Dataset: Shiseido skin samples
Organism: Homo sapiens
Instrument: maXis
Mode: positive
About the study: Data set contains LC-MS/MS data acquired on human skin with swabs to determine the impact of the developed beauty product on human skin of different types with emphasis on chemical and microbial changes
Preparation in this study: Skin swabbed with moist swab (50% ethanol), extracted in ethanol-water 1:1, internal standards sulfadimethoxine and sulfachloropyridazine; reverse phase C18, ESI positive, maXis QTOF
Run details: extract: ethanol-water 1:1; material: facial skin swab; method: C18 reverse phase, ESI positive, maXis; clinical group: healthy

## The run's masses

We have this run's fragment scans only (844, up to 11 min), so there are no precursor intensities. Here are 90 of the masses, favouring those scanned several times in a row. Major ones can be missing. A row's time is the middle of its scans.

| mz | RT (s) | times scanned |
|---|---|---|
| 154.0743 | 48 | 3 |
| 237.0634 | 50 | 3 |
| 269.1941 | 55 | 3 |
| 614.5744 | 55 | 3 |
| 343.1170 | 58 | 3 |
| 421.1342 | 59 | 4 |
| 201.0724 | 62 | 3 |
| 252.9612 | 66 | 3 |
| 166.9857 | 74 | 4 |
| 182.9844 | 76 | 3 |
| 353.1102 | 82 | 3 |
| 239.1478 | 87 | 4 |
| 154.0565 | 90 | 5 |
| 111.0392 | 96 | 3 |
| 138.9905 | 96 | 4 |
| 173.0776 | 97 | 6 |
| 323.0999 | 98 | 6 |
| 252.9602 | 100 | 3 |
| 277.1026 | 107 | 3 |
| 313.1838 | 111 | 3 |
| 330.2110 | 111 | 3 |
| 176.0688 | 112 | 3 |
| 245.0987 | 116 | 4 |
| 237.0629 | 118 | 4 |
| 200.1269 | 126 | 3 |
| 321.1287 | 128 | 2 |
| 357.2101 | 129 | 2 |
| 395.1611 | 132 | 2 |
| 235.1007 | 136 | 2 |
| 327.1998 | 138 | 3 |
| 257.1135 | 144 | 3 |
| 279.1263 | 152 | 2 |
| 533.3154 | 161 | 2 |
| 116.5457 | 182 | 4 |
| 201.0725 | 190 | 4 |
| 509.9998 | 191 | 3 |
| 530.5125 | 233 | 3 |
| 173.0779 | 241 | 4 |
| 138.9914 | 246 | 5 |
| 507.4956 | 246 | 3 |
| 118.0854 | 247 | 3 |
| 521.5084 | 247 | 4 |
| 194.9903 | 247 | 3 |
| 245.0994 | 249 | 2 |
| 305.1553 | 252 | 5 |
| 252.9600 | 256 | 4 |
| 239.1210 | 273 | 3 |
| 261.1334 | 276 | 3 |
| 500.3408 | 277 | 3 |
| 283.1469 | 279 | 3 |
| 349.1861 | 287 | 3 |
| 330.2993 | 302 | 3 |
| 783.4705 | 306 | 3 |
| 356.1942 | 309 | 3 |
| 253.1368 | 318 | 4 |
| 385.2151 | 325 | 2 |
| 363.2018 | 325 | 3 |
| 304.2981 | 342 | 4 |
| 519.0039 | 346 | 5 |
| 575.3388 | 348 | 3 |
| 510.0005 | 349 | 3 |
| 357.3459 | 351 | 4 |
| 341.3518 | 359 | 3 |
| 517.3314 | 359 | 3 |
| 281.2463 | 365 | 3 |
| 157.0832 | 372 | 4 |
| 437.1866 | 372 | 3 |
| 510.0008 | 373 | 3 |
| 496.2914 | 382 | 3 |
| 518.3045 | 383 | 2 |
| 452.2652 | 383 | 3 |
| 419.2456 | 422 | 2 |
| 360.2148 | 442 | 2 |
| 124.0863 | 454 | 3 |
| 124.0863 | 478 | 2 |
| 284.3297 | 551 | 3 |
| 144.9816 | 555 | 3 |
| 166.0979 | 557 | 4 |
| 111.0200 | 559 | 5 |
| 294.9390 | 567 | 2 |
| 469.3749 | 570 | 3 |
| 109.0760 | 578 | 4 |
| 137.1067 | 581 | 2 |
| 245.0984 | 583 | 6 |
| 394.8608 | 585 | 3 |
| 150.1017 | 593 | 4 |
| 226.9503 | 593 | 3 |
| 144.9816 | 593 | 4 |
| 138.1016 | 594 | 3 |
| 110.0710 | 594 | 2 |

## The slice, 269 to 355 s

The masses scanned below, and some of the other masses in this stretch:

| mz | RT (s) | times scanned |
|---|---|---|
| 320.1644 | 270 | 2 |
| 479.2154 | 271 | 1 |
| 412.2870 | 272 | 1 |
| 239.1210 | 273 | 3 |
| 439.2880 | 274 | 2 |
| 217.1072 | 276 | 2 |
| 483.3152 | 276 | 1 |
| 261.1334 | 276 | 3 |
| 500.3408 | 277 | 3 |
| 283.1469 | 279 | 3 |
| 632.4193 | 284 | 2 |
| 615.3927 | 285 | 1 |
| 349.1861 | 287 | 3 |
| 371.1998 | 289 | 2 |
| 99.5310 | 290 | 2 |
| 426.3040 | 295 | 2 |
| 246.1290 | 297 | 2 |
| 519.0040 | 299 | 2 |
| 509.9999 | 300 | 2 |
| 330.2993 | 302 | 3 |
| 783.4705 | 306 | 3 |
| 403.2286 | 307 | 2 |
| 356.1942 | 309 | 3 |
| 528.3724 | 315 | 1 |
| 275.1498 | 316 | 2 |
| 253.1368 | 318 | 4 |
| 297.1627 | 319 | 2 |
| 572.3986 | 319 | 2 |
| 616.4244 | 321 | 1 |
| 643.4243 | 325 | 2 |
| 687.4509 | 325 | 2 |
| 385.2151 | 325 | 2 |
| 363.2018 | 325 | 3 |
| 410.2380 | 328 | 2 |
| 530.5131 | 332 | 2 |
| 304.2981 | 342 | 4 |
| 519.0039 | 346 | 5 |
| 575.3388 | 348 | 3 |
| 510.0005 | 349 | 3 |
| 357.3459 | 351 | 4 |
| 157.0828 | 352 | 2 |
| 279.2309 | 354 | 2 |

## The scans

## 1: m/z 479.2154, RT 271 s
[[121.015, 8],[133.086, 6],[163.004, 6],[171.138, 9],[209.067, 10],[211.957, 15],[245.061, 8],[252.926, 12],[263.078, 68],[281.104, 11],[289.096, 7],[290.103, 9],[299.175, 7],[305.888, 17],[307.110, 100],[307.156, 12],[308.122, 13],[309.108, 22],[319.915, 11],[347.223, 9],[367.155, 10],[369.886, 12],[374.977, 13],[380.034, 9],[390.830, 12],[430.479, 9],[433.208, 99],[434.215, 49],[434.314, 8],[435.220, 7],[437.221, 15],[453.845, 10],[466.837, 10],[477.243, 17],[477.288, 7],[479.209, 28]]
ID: Losses from the precursor: CH2O2 to 433.208. Formula candidates: C25H32N2NaO6+ 0.09. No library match.

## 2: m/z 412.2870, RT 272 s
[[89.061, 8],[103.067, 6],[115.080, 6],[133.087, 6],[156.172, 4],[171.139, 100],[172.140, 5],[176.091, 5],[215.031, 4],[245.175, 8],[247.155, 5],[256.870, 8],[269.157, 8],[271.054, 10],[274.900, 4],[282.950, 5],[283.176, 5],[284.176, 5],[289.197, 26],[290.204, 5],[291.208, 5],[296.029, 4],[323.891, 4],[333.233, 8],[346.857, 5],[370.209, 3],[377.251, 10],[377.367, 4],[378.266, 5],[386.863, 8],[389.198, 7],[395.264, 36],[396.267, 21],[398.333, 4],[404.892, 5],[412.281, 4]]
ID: Losses from the precursor: H2O + NH3 to 377.251. Fragments with one fitting formula: 89.061 C4H9O2+. No formula scored well. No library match.

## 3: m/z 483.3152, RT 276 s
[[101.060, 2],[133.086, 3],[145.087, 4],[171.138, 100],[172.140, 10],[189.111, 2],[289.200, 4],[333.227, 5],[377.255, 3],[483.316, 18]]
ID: Formula candidates: C23H47O10+ 0.43. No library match.

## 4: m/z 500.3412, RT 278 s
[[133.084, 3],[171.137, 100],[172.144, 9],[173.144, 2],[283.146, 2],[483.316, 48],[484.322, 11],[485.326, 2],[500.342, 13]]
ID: Ion formula probably C23H50NO10+.
Fragment ions:
  171.137 C10H19O2+
  483.316 C23H47O10+
  500.342 precursor

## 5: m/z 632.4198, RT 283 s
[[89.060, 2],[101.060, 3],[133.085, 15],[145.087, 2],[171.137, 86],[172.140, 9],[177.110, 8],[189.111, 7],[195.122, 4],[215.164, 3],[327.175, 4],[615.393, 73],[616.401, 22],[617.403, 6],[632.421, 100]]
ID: Losses from the precursor: NH3 to 615.393. Formula candidates: C33H62NO8S+ 0.36; C36H58NO8+ 0.26. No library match.

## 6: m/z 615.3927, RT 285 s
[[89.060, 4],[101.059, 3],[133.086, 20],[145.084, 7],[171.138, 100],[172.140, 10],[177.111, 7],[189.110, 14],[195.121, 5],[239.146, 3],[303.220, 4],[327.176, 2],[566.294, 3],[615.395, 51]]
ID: Formula candidates: C36H55O8+ 0.19. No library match.

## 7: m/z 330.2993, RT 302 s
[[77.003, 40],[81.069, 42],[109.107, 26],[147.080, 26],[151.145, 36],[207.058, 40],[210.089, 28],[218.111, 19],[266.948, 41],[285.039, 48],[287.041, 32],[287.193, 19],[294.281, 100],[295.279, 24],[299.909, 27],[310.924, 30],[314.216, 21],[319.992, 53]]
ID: Ion formula probably C19H40NO3+. This scan alone may not settle the call. Much of the strong signal is not assigned to this ion.

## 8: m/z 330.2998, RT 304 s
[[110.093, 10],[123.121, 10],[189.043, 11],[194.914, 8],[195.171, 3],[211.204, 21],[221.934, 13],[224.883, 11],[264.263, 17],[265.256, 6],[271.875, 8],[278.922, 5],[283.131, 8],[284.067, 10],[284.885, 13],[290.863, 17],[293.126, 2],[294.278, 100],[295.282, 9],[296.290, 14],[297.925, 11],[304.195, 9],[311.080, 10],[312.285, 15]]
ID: Ion formula probably C19H40NO3+.

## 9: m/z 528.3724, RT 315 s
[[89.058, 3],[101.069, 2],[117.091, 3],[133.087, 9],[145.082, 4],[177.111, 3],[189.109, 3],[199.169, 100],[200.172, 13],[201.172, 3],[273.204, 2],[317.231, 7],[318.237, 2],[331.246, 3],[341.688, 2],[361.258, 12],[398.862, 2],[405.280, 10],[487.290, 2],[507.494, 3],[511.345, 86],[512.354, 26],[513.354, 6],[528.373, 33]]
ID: C25H54NO10+; most likely C25H50O10 as [M+NH4]+. No structure assigned.
Fragment ions:
  133.087 C6H13O3+
  199.169 C12H23O2+
  511.345 C25H51O10+
  528.373 precursor

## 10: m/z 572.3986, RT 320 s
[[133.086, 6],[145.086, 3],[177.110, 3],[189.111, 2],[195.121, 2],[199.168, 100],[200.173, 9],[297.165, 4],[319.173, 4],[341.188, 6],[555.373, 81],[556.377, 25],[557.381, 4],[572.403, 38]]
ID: Losses from the precursor: NH3 to 555.373. No formula scored well. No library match.

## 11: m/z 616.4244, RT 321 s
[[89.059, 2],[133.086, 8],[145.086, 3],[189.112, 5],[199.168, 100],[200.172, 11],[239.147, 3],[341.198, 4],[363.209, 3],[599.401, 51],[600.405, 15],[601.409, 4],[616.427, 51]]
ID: Losses from the precursor: NH3 to 599.401. Formula candidates: C36H58NO7+ 0.46. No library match.

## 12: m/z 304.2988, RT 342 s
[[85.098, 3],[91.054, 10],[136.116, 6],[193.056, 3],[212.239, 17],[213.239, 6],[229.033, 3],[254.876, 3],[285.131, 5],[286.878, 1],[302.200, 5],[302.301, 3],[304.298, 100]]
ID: The ion is C21H38N+.

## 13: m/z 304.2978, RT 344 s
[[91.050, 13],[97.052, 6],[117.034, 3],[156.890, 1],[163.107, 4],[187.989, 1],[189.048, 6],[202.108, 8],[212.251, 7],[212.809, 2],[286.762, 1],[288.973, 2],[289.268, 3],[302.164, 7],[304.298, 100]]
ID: Ion formula probably C21H38N+. This scan alone may not settle the call.

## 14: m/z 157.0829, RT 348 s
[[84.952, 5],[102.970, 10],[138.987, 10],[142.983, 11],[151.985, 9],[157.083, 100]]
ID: Reads as inorganic or metal-containing ion. This scan alone may not settle the call.

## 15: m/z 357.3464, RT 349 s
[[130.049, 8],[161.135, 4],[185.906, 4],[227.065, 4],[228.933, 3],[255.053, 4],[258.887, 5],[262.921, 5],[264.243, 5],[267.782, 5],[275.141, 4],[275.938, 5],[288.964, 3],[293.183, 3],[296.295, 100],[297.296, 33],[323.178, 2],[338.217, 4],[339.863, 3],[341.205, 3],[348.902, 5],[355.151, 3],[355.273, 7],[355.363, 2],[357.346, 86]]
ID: [M+H]+ of C21H44N2O2; a weak lead is 3-(hexadecanoylamino)-N,N-dimethylpropan-1-amine oxide, CCCCCCCCCCCCCCCC(=O)NCCC[N+](C)(C)[O-] or something close to it. This scan alone may not settle the call.
Fragment ions:
  296.295 C19H38NO+
  357.346 precursor

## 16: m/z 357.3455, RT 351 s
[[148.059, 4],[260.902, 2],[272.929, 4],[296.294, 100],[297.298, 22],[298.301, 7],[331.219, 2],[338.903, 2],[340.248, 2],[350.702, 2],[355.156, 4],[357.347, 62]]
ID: C21H45N2O2+; most likely C21H44N2O2 as [M+H]+. No structure assigned. This scan alone may not settle the call.
Possible structures for C21H44N2O2 [M+H]+ (probability):
  39% 3-(hexadecanoylamino)-N,N-dimethylpropan-1-amine oxide, CCCCCCCCCCCCCCCC(=O)NCCC[N+](C)(C)[O-]
  61% something else
Fragment ions:
  296.294 C19H38NO+
  357.347 precursor

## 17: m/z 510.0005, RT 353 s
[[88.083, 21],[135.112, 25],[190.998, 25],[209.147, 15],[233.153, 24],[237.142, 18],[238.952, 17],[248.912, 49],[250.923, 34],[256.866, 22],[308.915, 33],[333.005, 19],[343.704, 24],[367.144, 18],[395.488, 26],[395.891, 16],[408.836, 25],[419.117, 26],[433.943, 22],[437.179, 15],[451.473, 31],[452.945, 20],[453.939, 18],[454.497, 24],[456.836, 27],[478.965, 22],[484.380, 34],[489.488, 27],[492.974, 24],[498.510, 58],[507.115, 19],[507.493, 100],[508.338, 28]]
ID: Losses from the precursor: NH3 to 492.974, C4H8 to 453.939. No formula scored well. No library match.

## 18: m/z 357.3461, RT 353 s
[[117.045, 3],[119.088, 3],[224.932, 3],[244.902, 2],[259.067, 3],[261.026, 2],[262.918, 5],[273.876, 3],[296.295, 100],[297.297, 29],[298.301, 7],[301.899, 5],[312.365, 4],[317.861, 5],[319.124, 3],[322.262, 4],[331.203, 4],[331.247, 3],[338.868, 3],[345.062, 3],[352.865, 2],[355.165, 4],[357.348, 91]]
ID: C21H45N2O2+; most likely C21H44N2O2 as [M+H]+. No structure assigned. This scan alone may not settle the call.
Possible structures for C21H44N2O2 [M+H]+ (probability):
  35% 3-(hexadecanoylamino)-N,N-dimethylpropan-1-amine oxide, CCCCCCCCCCCCCCCC(=O)NCCC[N+](C)(C)[O-]
  65% something else
Fragment ions:
  296.295 C19H38NO+
  357.348 precursor

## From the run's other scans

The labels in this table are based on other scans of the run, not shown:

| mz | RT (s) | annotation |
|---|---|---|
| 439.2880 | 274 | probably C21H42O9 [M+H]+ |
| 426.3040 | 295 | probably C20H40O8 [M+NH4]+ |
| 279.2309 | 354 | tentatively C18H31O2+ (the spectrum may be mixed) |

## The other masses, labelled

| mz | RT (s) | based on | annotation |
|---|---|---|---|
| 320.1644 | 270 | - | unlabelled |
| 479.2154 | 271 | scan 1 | unlabelled |
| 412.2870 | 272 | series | probably an ethoxylated polymer, in a series 44.026 Da apart in neutral mass |
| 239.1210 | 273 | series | probably an ethoxylated polymer, in a series 44.026 Da apart in neutral mass |
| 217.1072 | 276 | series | probably an ethoxylated polymer, in a series 44.026 Da apart in neutral mass |
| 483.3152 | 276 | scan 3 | unlabelled |
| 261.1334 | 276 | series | probably an ethoxylated polymer, in a series 44.026 Da apart in neutral mass |
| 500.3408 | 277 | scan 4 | tentatively C23H50NO10+, in a PEG-type series, so probably a contaminant |
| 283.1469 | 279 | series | probably an ethoxylated polymer, in a series 44.026 Da apart in neutral mass |
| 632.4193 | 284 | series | probably an ethoxylated polymer, in a series 44.026 Da apart in neutral mass |
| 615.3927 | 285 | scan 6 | unlabelled |
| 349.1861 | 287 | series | probably an ethoxylated polymer, in a series 44.026 Da apart in neutral mass |
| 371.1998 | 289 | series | probably an ethoxylated polymer, in a series 44.026 Da apart in neutral mass |
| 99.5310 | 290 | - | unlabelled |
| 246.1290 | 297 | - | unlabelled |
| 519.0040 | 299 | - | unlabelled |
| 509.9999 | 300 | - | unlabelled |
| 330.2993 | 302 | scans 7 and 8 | tentatively C19H40NO3+ (the spectrum may be mixed) |
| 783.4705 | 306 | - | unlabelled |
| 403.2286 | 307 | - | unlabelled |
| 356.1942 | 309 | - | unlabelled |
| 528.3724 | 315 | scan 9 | probably C25H50O10 [M+NH4]+ |
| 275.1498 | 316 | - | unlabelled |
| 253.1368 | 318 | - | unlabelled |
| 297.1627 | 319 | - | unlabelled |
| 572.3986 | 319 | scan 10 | unlabelled |
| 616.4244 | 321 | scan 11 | unlabelled |
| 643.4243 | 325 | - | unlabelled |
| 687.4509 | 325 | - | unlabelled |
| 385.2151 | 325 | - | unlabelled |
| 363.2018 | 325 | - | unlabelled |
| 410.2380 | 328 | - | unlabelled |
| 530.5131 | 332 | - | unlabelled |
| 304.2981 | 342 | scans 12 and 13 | probably C21H38N+ |
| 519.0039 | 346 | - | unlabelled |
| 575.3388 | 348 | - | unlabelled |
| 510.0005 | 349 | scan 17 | unlabelled |
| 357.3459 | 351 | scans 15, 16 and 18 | tentatively 3-(hexadecanoylamino)-N,N-dimethylpropan-1-amine oxide or an isomer, C21H44N2O2 [M+H]+, usually a lab contaminant |
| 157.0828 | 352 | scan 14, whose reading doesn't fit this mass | unlabelled |